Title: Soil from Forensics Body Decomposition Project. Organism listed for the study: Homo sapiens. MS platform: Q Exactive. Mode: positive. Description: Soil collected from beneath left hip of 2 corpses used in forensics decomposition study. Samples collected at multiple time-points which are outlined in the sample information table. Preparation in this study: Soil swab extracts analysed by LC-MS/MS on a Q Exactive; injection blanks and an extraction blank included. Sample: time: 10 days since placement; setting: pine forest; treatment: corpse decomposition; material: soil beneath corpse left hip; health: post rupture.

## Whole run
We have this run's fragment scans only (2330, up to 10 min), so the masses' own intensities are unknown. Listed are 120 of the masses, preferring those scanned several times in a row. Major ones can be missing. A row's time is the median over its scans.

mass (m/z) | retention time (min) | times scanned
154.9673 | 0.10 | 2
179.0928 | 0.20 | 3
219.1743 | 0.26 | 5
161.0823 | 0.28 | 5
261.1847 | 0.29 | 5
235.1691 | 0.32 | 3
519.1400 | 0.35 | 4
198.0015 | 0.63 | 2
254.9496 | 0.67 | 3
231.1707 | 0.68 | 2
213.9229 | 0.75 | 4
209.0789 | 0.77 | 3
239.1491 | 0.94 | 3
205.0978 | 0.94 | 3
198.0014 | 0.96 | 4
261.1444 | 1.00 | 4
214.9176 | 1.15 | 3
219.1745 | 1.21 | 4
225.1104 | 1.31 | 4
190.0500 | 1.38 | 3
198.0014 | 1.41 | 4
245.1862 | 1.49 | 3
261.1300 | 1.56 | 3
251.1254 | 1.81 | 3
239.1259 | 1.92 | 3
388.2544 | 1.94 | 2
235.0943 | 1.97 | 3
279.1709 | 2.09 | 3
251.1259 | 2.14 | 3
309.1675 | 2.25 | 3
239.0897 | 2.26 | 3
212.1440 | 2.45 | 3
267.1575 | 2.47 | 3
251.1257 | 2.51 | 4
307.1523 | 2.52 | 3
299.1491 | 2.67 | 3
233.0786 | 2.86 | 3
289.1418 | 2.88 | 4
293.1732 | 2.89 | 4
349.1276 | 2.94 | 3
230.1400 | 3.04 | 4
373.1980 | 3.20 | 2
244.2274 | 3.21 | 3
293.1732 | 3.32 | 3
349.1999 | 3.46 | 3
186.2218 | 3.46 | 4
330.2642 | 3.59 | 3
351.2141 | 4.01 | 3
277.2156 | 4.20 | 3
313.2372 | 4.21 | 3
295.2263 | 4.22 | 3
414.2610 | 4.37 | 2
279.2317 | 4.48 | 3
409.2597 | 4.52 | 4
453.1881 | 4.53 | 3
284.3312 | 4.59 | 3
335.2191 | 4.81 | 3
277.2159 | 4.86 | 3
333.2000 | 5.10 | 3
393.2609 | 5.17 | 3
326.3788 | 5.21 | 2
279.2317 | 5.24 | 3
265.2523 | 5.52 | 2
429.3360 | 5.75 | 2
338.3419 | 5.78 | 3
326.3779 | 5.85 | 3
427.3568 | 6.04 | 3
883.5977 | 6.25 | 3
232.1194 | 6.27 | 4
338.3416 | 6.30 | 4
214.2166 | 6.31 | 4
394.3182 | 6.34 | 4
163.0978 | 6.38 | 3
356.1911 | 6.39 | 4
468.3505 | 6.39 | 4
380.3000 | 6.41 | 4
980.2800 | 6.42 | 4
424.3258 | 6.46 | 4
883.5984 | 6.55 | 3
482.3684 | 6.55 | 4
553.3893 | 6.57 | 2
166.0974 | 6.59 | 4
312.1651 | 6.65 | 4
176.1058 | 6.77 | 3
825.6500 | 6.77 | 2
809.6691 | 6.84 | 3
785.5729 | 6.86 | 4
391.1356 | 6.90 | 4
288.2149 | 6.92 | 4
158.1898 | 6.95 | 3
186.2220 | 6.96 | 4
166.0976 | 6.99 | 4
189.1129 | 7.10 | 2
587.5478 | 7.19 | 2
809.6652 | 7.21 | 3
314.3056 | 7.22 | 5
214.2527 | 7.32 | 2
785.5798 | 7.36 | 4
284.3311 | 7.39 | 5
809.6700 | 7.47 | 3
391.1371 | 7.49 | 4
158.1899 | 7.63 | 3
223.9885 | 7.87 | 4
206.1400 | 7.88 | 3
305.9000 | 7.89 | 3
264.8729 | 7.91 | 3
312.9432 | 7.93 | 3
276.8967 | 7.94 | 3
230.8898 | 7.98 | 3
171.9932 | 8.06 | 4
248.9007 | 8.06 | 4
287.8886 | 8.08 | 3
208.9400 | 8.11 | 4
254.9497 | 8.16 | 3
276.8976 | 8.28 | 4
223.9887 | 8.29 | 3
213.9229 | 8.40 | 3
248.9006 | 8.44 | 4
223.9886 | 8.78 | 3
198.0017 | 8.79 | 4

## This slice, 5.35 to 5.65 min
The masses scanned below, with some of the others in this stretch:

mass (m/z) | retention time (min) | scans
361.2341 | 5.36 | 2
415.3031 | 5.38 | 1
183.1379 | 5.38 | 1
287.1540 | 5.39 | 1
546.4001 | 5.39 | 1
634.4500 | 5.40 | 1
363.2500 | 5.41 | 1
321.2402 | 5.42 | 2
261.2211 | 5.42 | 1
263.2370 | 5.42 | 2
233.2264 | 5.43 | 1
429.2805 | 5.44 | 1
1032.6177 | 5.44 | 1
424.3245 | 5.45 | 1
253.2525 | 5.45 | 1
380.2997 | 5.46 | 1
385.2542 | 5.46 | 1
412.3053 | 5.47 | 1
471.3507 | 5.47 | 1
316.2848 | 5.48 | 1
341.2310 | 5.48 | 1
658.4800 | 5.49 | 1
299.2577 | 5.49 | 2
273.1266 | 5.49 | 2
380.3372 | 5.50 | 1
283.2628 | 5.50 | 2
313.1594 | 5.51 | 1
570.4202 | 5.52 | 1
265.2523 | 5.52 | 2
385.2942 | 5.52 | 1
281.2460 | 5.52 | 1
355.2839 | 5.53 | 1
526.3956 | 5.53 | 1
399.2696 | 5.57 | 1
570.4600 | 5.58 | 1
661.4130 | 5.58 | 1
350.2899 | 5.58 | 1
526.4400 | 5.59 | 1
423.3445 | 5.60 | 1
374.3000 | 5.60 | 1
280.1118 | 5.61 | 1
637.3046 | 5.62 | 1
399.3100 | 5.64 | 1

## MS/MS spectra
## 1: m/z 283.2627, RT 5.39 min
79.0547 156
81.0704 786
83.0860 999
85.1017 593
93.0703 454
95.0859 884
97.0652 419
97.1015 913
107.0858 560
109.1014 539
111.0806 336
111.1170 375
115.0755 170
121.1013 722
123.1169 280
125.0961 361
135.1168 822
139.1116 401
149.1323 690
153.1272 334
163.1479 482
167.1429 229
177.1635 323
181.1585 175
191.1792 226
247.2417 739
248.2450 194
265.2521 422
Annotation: Assigned product ions: 247.2417 C18H31+, 135.1168 C10H15+, 97.1015 C7H13+, 95.0859 C7H11+, 83.0860 C6H11+, 81.0704 C6H9+. The ion is C18H35O2+. (p = 1.00)

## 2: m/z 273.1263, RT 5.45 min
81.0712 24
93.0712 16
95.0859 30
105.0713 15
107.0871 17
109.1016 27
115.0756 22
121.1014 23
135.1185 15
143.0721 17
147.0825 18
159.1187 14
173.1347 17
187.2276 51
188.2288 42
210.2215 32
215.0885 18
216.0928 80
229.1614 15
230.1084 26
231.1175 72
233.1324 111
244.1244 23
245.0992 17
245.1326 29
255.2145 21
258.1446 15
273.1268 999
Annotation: Neutral losses: CO to 245.1326. Ion formula probably C20H17O+. A better scan would help confirm this.

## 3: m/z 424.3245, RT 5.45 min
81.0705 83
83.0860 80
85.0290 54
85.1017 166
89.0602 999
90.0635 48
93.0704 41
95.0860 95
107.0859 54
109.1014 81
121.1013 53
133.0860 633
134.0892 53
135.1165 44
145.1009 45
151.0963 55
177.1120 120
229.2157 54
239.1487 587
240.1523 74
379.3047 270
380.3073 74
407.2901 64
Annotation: Neutral losses: CH3NO to 379.3047. Small ions: 109.1014 C8H13+, 95.0860 C7H11+, 89.0602 C4H9O2+, 85.1017 C6H13+, 81.0705 C6H9+. Often a marker: 89.0602 (polyethylene glycol unit); isomers are possible. Tentative formulas, best first: C21H46NO7+, score 0.13. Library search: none.

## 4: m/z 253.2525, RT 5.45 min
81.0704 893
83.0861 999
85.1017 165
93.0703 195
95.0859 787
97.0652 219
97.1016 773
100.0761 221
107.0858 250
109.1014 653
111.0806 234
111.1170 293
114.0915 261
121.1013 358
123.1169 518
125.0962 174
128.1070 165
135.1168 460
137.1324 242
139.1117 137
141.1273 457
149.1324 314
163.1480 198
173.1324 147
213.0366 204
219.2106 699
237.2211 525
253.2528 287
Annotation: The ion is C17H33O+. (p = 1.00)

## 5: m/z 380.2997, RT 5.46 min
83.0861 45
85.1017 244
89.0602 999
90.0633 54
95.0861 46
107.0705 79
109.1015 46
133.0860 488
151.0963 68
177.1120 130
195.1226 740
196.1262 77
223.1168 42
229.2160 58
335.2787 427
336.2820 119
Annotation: Assigned ions: 335.2787 C18H39O5+, 195.1226 C8H19O5+, 177.1120 C8H17O4+, 133.0860 C6H13O3+, 89.0602 C4H9O2+, 85.1017 C6H13+. Likely formula C19H38O6 ([M+NH4]+, ion C19H42NO6+). (p = 0.96).
Possible structures for C19H38O6 [M+NH4]+ (probability):
- CCCCCCCCCCOCCOCCOCCOCCOC=O (in silico) (0.18)
- not listed (0.82)

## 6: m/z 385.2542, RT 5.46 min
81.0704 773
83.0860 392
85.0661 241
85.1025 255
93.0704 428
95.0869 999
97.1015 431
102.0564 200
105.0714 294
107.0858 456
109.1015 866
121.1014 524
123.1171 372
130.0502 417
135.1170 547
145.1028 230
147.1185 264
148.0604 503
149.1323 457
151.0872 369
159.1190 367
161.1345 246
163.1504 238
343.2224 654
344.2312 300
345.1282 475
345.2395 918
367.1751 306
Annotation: Appears at about the same time as scan 5, and together they fit one molecule, C19H38O6, as [M+NH4]+ there and [M+Na]+ here. Going by this scan only: Small ions: 149.1323 C11H17+, 135.1170 C10H15+, 121.1014 C9H13+, 109.1015 C8H13+, 81.0704 C6H9+. Formula: undetermined. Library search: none.

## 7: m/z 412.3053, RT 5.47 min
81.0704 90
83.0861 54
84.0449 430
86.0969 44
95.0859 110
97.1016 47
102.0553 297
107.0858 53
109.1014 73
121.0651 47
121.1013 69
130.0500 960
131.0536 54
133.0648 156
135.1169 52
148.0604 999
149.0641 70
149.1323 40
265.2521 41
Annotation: Tentatively the lipid FA 18:1 amide of glutamic acid (C23H41NO5, [M+H]+). (p = 0.52)

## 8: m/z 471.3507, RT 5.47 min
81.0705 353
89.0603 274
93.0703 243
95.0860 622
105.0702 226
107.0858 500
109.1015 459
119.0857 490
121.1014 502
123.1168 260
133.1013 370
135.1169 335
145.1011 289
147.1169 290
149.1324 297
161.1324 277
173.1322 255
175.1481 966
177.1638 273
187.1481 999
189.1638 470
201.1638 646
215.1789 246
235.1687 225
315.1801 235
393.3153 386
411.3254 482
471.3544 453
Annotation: Peaks explained: 201.1638 C15H21+, 187.1481 C14H19+, 175.1481 C13H19+. Likely formula C30H46O4 ([M+H]+, ion C30H47O4+). (p = 0.90).
Possible structures for C30H46O4 [M+H]+ (probability):
- C=C(C)C1CCC2(C(=O)O)CCC3(C)C(CCC4C5(C)CCC(=O)C(C)(C)C5C(O)CC43C)C12 (0.10)
- Gypsogenin, CC1(C)CCC2(C(=O)O)CCC3(C)C(=CCC4C5(C)CCC(O)C(C)(C=O)C5CCC43C)C2C1 (0.07)
- not listed (0.83)

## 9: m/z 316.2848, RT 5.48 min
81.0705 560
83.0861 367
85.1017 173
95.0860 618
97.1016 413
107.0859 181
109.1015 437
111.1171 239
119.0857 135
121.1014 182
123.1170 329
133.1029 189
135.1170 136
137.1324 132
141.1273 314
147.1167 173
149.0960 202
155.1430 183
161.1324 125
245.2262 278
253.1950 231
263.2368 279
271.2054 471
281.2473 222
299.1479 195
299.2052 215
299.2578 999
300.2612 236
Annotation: Likely formula C18H34O3 ([M+NH4]+, ion C18H38NO3+). (p = 0.93).
Possible structures for C18H34O3 [M+NH4]+ (probability):
- FA 18:1+1O, CCCCCCCCC1OC1CCCCCCCC(=O)O (0.29)
- 10-Oxooctadecanoic acid, CCCCCCCCC(=O)CCCCCCCCC(=O)O (0.25)
- 9-Oxooctadecanoic acid, CCCCCCCCCC(=O)CCCCCCCC(=O)O (0.04)
- not listed (0.42)

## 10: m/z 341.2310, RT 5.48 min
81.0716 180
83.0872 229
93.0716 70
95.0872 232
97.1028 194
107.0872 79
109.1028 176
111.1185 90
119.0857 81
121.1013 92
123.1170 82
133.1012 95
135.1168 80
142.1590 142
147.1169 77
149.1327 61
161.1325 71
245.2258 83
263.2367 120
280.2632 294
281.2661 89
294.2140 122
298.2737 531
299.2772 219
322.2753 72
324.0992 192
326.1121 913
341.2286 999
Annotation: The ion is C17H34NaO5+. This ion alone may not settle the call.

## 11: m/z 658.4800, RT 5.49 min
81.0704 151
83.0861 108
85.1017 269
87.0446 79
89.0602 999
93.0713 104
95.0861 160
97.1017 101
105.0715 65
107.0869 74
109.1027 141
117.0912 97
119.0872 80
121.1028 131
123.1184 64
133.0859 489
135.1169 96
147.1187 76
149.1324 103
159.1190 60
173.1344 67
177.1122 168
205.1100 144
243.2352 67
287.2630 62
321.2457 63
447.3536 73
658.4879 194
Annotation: Small ions: 95.0861 C7H11+, 89.0602 C4H9O2+, 85.1017 C6H13+, 83.0861 C6H11+, 81.0704 C6H9+. Often a marker: 89.0602 (polyethylene glycol unit); isomers are possible. Formula: undetermined. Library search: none.

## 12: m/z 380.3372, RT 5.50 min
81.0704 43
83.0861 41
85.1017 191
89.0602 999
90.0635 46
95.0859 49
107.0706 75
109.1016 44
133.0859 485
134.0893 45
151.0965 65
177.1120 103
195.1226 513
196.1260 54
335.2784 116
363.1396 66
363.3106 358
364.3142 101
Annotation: Neutral losses: NH3 to 363.3106, C2H7N to 335.2784. Assigned ions: 363.3106 C20H43O5+, 195.1226 C8H19O5+. Likely 3,6,9,12-Tetraoxatetracosan-1-ol, CCCCCCCCCCCCOCCOCCOCCOCCO or a close isomer (C20H42O5, [M+NH4]+). (p = 0.81)

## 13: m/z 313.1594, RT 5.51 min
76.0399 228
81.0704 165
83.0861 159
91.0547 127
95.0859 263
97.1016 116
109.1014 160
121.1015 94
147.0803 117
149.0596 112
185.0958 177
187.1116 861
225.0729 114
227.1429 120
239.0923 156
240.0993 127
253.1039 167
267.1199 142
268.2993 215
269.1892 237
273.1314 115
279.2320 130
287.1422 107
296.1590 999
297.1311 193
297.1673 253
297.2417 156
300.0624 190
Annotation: Small ions: 109.1014 C8H13+, 95.0859 C7H11+, 83.0861 C6H11+, 81.0704 C6H9+, 76.0399 C2H6NO2+. Formula: undetermined. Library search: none.

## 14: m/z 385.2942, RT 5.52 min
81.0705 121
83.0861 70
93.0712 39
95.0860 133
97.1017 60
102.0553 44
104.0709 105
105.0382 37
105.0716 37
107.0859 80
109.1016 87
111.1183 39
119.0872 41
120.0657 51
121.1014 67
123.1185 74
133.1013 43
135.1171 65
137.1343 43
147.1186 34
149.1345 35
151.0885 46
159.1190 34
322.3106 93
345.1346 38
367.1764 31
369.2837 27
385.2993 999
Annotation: Comes out with scan 12, and the two masses fit one molecule, C20H42O5, as [M+NH4]+ there and [M+Na]+ here. From this scan alone: Small ions: 109.1016 C8H13+, 107.0859 C8H11+, 104.0709 C4H10NO2+, 95.0860 C7H11+, 81.0705 C6H9+. Formula: undetermined. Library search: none.

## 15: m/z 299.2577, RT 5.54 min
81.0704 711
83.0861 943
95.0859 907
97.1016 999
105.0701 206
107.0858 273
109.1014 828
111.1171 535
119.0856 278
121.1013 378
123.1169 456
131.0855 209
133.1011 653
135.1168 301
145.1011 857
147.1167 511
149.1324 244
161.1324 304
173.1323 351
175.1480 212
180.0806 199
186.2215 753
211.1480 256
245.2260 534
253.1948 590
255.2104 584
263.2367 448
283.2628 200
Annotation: Elutes with scan 9, and the two masses fit one molecule, C18H34O3, as [M+NH4]+ there and [M+H]+ here. So this ion is probably C18H35O3+.

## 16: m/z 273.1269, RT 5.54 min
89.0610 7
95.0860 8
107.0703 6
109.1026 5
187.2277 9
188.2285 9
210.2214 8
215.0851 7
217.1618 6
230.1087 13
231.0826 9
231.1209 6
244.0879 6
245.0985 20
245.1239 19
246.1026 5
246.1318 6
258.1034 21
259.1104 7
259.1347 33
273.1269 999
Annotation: Ion formula probably C20H17O+. A better scan would help confirm this.

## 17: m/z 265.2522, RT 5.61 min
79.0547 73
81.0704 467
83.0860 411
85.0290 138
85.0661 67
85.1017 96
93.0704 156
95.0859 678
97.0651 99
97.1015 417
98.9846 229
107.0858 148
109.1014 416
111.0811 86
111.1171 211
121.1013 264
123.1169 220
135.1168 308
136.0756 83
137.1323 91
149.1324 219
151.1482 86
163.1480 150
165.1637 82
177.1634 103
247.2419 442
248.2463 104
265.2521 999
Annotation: The ion is C18H33O+. (p = 1.00) Likely class: Fatty Acyls.

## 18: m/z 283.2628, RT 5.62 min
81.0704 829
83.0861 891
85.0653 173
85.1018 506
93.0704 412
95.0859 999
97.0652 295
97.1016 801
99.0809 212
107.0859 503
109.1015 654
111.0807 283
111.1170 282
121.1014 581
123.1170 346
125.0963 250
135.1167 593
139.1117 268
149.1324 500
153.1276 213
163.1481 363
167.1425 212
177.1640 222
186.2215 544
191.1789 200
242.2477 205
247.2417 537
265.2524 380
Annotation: Neutral losses: H2O to 265.2524, 2 H2O to 247.2417. The ion is C18H35O2+. A better scan would help confirm this. (p = 0.96)

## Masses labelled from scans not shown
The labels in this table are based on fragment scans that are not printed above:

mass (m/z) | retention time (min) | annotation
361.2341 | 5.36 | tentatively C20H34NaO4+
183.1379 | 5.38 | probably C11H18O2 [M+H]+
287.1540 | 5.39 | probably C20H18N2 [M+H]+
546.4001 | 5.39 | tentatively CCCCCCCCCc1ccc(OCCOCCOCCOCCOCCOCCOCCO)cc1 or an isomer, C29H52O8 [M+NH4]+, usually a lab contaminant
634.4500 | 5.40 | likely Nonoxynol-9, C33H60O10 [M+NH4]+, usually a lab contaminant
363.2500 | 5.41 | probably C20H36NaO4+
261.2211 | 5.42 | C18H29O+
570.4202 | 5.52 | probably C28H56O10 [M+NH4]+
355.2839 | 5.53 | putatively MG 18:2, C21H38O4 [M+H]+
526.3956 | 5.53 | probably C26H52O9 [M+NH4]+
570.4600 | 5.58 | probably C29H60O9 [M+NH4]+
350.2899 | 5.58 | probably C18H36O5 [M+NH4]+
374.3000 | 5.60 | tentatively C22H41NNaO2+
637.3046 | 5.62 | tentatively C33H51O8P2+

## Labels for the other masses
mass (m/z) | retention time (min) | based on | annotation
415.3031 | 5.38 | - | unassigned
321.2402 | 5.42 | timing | probably [M+Na]+ of the molecule that gives 316.2848 (C18H34O3)
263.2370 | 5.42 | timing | probably [M+H-2H2O]+ of the molecule that gives 316.2848 (C18H34O3)
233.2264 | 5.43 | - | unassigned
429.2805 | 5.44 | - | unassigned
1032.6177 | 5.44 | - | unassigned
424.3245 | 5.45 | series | likely an ethoxylated polymer, one of a series 44.026 Da apart in neutral mass
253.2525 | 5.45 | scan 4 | C17H33O+
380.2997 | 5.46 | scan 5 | probably C19H38O6 [M+NH4]+, in a PEG-type series, so probably a contaminant
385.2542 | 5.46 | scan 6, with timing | probably [M+Na]+ of the molecule that gives 380.2997 (C19H38O6), in a PEG-type series, so probably a contaminant
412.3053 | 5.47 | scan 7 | tentatively FA 18:1 amide of glutamic acid, C23H41NO5 [M+H]+
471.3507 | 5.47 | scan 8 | probably C30H46O4 [M+H]+
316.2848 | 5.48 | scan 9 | probably C18H34O3 [M+NH4]+
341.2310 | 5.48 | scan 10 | probably C17H34NaO5+
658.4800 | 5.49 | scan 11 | unassigned
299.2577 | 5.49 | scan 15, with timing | probably [M+H]+ of the molecule that gives 316.2848 (C18H34O3)
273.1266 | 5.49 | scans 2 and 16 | tentatively C20H17O+
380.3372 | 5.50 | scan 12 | likely 3,6,9,12-Tetraoxatetracosan-1-ol or an isomer, C20H42O5 [M+NH4]+, usually a lab contaminant
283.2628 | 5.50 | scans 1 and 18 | C18H35O2+
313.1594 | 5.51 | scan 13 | unassigned
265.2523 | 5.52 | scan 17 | C18H33O+
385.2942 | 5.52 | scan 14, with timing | probably [M+Na]+ of the molecule that gives 380.3372 (likely 3,6,9,12-Tetraoxatetracosan-1-ol or an isomer), usually a lab contaminant
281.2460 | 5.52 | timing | probably [M+H-H2O]+ of the molecule that gives 316.2848 (C18H34O3)
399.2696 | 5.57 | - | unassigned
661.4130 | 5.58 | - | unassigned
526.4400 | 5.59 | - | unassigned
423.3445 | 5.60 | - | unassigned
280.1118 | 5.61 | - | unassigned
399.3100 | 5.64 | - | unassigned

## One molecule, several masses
- At 5.46 min, 2 masses probably come from one molecule, C19H38O6, in a PEG-type series, so probably a contaminant: 380.2997 [M+NH4]+ and 385.2542 [M+Na]+.
- At 5.48 min, 5 masses probably come from one molecule, C18H34O3: 316.2848 [M+NH4]+, 299.2577 [M+H]+, 321.2402 [M+Na]+, 281.2460 [M+H-H2O]+ and 263.2370 [M+H-2H2O]+.
- At 5.50 min, 2 masses probably come from one molecule, likely 3,6,9,12-Tetraoxatetracosan-1-ol or an isomer (C20H42O5), usually a lab contaminant: 380.3372 [M+NH4]+ and 385.2942 [M+Na]+.